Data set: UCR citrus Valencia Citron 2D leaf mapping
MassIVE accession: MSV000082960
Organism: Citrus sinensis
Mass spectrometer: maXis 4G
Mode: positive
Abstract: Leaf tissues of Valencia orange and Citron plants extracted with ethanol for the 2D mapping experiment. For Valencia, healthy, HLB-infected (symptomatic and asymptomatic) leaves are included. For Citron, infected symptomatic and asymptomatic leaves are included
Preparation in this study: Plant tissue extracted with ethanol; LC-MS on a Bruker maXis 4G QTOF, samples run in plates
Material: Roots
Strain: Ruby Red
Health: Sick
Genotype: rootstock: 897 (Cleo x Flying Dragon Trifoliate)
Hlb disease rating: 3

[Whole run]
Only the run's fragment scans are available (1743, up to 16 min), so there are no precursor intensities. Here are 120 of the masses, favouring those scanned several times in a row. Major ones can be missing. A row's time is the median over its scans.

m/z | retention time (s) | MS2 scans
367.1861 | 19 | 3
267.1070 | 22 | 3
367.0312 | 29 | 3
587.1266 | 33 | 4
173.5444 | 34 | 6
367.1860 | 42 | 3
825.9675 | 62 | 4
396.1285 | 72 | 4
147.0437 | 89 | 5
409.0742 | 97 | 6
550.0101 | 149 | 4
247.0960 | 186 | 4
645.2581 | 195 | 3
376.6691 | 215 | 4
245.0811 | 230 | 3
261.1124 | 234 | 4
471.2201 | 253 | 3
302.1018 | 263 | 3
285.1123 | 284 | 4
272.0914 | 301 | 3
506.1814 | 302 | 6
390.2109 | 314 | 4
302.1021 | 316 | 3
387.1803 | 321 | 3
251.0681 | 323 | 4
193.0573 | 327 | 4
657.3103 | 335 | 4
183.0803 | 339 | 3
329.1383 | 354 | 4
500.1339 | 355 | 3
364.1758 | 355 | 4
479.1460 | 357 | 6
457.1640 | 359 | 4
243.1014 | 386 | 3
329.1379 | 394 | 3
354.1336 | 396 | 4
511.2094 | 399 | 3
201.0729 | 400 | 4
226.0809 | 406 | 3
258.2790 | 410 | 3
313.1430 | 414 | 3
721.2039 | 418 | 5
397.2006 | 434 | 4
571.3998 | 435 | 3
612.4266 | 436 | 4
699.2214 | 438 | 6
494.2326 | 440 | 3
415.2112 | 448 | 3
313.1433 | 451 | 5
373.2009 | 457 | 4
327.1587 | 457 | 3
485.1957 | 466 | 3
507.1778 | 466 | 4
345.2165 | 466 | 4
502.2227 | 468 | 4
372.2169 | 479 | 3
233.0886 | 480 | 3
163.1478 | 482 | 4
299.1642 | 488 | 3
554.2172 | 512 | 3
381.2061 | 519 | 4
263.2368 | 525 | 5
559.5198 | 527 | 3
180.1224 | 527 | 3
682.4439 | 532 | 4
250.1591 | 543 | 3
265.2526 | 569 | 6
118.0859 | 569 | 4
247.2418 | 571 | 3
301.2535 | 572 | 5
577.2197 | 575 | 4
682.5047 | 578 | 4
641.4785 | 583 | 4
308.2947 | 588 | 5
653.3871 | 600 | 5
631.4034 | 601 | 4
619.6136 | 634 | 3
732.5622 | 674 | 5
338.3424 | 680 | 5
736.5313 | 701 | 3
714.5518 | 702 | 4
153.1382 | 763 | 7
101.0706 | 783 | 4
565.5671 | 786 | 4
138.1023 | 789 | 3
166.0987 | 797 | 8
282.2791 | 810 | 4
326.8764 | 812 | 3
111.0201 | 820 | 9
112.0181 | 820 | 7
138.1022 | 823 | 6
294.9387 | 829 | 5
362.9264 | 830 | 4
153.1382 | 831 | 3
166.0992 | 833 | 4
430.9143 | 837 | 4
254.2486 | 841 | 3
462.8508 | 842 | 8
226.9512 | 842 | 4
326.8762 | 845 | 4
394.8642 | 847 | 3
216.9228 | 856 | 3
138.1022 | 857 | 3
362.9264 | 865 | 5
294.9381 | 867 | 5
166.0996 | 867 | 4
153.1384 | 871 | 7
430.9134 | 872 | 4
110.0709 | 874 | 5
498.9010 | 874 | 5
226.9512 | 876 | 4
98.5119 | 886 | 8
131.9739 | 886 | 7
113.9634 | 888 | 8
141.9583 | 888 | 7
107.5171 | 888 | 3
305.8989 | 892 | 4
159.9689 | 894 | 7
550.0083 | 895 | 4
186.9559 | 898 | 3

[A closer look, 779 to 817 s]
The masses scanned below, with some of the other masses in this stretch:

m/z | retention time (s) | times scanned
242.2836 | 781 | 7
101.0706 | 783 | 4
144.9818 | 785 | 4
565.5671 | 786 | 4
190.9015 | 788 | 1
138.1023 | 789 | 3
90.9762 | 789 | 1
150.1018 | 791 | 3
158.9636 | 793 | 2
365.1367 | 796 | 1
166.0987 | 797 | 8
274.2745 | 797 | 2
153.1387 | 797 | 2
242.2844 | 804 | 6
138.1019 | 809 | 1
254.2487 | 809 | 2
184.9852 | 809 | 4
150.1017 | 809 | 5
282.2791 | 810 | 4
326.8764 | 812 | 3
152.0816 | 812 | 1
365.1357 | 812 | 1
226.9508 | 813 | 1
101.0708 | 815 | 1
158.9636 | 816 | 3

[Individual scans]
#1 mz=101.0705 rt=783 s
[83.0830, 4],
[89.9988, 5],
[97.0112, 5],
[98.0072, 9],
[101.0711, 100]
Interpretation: Ion formula probably C4H9N2O+.

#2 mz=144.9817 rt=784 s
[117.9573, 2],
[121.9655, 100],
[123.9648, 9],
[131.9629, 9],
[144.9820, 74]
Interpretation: Likely inorganic or metal-containing ion. Estimated probability 0.80.

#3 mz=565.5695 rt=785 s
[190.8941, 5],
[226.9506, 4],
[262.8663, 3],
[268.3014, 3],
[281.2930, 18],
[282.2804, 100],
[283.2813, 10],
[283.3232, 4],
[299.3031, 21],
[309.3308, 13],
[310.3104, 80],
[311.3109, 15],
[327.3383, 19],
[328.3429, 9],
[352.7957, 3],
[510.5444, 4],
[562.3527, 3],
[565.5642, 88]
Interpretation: [M+H]+ of C36H72N2O2; probably N-[2-(hexadecanoylamino)ethyl]octadecanamide, CCCCCCCCCCCCCCCCCC(=O)NCCNC(=O)CCCCCCCCCCCCCCC or a near isomer. Estimated probability 0.72.
Assigned peaks:
  m/z 281.2930 C18H37N2+
  m/z 282.2804 C18H36NO+
  m/z 299.3031 C18H39N2O+
  m/z 310.3104 C20H40NO+
  m/z 327.3383 C20H43N2O+
  m/z 565.5642 C36H73N2O2+ precursor

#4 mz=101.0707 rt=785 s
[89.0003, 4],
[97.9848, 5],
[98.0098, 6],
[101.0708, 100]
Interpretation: Ion formula probably C4H9N2O+.

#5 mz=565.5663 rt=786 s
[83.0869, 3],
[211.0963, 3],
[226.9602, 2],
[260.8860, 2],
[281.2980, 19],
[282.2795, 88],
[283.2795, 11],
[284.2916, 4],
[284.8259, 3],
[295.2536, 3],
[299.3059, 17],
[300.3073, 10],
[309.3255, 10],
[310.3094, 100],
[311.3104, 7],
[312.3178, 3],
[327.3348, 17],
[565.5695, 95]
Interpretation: [M+H]+ of C36H72N2O2; probably N-[2-(hexadecanoylamino)ethyl]octadecanamide, CCCCCCCCCCCCCCCCCC(=O)NCCNC(=O)CCCCCCCCCCCCCCC or a near isomer. Estimated probability 0.72.
Assigned peaks:
  m/z 282.2795 C18H36NO+
  m/z 299.3059 C18H39N2O+
  m/z 309.3255 C20H41N2+
  m/z 310.3094 C20H40NO+
  m/z 327.3348 C20H43N2O+
  m/z 565.5695 C36H73N2O2+ precursor

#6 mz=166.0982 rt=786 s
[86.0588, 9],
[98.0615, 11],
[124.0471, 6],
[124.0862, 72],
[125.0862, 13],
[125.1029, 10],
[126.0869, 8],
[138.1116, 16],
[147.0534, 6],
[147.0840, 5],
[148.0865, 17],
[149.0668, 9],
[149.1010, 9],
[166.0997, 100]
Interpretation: Neutral losses: H2O to 148.0865. Low-mass fragments fit 86.0588 C4H8NO+. Ranked ion formulas (unconfirmed): C8H12N3O+, score 0.45. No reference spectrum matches.

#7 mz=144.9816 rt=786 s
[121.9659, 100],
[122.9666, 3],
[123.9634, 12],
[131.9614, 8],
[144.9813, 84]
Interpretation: Likely inorganic or metal-containing ion. Estimated probability 0.80.

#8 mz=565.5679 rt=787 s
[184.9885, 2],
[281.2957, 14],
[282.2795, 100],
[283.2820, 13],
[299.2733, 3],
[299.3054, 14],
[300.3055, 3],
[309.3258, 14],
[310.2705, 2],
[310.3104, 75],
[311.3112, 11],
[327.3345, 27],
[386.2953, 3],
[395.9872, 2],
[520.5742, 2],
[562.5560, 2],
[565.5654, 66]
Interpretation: [M+H]+ of C36H72N2O2; probably N-[2-(hexadecanoylamino)ethyl]octadecanamide, CCCCCCCCCCCCCCCCCC(=O)NCCNC(=O)CCCCCCCCCCCCCCC or a near isomer. Estimated probability 0.72.
Assigned peaks:
  m/z 281.2957 C18H37N2+
  m/z 282.2795 C18H36NO+
  m/z 299.3054 C18H39N2O+
  m/z 309.3258 C20H41N2+
  m/z 310.3104 C20H40NO+
  m/z 327.3345 C20H43N2O+
  m/z 565.5654 C36H73N2O2+ precursor

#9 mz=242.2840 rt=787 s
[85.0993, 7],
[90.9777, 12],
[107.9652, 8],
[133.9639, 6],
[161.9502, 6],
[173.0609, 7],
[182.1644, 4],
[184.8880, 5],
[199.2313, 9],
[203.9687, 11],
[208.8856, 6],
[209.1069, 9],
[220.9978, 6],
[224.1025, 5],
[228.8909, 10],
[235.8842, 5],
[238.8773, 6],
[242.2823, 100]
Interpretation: Ion formula probably C16H36N+.

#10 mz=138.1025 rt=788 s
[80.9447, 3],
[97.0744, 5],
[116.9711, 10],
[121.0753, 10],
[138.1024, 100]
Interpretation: Ion formula C7H12N3+; adduct and structure open.

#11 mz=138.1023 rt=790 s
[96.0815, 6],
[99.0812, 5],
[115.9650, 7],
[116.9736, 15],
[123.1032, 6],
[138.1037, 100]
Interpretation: Ion formula probably C7H12N3+.

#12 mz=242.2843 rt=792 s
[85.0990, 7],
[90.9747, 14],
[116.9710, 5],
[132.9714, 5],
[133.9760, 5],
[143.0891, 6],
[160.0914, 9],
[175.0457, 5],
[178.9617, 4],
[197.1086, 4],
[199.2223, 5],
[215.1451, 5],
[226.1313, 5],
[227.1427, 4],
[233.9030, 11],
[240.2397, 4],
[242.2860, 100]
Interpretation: Ion formula probably C16H36N+.

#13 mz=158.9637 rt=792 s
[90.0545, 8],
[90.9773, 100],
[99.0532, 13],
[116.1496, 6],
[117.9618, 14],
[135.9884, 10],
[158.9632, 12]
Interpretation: Likely salt cluster ion. A better scan would help confirm this. Estimated probability 0.75.

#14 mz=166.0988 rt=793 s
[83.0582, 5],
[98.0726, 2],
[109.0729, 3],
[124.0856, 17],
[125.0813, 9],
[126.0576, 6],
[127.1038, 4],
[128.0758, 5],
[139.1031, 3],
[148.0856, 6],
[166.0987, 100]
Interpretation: Ion formula probably C8H12N3O+. A better scan would help confirm this.

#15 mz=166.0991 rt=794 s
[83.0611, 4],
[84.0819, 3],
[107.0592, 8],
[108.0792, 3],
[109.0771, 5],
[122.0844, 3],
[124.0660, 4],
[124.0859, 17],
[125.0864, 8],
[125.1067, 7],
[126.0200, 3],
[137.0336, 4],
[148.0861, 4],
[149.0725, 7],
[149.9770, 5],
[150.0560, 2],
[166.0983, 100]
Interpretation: Ion formula probably C8H12N3O+. A better scan would help confirm this. Estimated probability 0.67.
Assigned peaks:
  m/z 83.0611 C4H7N2+
  m/z 84.0819 C5H10N+
  m/z 107.0592 C6H7N2+
  m/z 108.0792 C7H10N+
  m/z 109.0771 C6H9N2+
  m/z 124.0859 C6H10N3+
  m/z 148.0861 C8H10N3+
  m/z 166.0983 C8H12N3O+ precursor

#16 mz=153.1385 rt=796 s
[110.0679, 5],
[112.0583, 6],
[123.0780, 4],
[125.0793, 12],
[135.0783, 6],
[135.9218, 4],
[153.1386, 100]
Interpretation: Ion formula probably C9H17N2+. A better scan would help confirm this.

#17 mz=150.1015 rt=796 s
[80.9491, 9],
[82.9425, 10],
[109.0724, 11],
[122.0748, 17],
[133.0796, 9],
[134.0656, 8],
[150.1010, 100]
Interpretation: Ion formula probably C8H12N3+. A better scan would help confirm this.

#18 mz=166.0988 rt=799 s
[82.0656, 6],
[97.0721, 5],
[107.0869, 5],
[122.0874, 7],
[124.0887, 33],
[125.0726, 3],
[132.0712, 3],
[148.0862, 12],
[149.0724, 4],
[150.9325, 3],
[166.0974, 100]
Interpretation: Ion formula probably C8H12N3O+. A better scan would help confirm this.

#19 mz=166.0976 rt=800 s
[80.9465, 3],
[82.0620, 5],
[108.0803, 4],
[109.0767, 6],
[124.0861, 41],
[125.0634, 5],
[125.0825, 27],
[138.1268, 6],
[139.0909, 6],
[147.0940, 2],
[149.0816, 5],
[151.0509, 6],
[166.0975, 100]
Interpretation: C8H12N3O+; most likely C8H11N3O as [M+H]+. No structure assigned. A better scan would help confirm this. Estimated probability 0.80.
Assigned peaks:
  m/z 108.0803 C7H10N+
  m/z 109.0767 C6H9N2+
  m/z 124.0861 C6H10N3+
  m/z 166.0975 C8H12N3O+ precursor
Ranked candidates for C8H11N3O [M+H]+:
  N-(2,5-dimethylpyrimidin-4-yl)acetamide, CC(=O)Nc1nc(C)ncc1C (in silico) 7%
  CC(=O)Nc1cnc(C)nc1C (in silico) 3%
  CC(=O)Nc1nc(C)cnc1C (in silico) 3%
  other 87%

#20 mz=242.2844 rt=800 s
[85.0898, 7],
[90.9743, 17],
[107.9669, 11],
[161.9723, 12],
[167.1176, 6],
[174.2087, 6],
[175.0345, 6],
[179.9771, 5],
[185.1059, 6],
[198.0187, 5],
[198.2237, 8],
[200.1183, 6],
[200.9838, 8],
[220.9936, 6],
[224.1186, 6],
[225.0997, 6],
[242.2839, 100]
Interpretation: Ion formula probably C16H36N+. A better scan would help confirm this.

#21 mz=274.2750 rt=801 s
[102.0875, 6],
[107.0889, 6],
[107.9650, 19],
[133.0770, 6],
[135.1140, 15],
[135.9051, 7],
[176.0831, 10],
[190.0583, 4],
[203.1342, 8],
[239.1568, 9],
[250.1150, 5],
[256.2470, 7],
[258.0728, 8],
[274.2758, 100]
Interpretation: Ion formula probably C16H36NO2+. A better scan would help confirm this.

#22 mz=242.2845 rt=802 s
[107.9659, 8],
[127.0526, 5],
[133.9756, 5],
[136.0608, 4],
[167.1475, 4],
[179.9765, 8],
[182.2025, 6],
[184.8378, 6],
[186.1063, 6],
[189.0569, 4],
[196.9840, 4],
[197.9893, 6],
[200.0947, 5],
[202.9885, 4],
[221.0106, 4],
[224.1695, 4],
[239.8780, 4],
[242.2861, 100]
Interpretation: Ion formula probably C16H36N+.

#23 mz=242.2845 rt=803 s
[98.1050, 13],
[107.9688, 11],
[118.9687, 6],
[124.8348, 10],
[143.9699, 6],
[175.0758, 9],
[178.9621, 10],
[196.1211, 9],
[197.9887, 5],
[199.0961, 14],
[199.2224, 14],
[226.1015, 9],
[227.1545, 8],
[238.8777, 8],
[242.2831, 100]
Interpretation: Ion formula probably C16H36N+.

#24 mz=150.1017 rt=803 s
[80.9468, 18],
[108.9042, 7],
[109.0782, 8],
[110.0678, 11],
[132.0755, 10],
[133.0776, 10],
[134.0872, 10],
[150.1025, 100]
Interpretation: Ion formula C8H12N3+; adduct and structure open. A better scan would help confirm this.

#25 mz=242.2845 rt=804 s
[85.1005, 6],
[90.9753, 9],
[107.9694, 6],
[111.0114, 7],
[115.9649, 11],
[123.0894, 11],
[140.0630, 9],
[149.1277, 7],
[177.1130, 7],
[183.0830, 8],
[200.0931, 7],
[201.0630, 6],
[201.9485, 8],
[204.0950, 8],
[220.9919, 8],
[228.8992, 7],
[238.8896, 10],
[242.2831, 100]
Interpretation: Ion formula probably C16H36N+.

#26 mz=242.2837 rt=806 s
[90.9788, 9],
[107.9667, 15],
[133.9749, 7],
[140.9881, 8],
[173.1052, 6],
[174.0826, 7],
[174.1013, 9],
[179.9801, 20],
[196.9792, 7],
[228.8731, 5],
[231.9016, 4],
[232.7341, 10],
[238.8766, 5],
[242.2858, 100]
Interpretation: Ion formula probably C16H36N+.

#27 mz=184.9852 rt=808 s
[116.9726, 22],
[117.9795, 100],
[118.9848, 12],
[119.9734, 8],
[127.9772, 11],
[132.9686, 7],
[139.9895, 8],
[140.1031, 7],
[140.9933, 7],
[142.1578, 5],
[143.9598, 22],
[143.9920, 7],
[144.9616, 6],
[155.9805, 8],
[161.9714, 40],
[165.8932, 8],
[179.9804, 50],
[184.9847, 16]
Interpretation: Likely inorganic or metal-containing ion. Estimated probability 0.80.

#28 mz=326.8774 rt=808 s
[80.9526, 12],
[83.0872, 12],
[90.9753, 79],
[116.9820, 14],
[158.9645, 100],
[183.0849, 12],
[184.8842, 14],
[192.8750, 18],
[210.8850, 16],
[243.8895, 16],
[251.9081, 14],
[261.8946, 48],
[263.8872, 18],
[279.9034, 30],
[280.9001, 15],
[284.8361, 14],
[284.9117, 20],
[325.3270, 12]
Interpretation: Likely inorganic or metal-containing ion. A better scan would help confirm this. Estimated probability 0.78.

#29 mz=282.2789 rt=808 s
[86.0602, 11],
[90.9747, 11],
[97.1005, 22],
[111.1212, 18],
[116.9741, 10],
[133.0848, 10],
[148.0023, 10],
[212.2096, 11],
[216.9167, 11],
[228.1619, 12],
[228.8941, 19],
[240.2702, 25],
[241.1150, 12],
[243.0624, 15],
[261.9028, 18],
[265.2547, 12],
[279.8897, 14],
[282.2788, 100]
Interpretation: Ion formula probably C18H36NO+. Some main peaks are unassigned, so the spectrum may be mixed.

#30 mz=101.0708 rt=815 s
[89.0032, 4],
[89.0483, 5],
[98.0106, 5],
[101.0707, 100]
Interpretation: Ion formula probably C4H9N2O+. A better scan would help confirm this.

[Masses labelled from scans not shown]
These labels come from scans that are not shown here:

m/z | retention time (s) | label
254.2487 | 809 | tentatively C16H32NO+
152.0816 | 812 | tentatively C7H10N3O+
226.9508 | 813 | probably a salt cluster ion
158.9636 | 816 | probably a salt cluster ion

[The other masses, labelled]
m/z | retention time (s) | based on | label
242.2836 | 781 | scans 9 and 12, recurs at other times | tentatively C16H36N+ (perhaps background, or a peak's tail)
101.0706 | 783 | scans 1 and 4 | tentatively C4H9N2O+
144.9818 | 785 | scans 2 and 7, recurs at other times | probably an inorganic or metal-containing ion (perhaps background, or a peak's tail)
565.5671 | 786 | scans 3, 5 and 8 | likely N-[2-(hexadecanoylamino)ethyl]octadecanamide or an isomer, C36H72N2O2 [M+H]+, usually a lab contaminant
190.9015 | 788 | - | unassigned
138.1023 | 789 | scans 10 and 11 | probably C7H12N3+
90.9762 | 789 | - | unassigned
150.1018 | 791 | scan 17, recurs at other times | tentatively C8H12N3+ (perhaps background, or a peak's tail)
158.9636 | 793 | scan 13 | probably a salt cluster ion
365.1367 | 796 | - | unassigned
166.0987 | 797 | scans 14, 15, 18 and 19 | probably C8H11N3O [M+H]+
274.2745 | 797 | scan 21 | tentatively C16H36NO2+
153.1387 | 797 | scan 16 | tentatively C9H17N2+
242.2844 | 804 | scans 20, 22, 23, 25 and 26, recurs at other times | tentatively C16H36N+ (perhaps background, or a peak's tail)
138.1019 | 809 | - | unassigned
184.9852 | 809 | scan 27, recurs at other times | probably an inorganic or metal-containing ion (perhaps background, or a peak's tail)
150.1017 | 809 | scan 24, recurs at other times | probably C8H12N3+ (perhaps background, or a peak's tail)
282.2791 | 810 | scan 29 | tentatively C18H36NO+ (the spectrum may be mixed)
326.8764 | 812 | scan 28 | probably an inorganic or metal-containing ion
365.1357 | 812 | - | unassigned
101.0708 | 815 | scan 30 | tentatively C4H9N2O+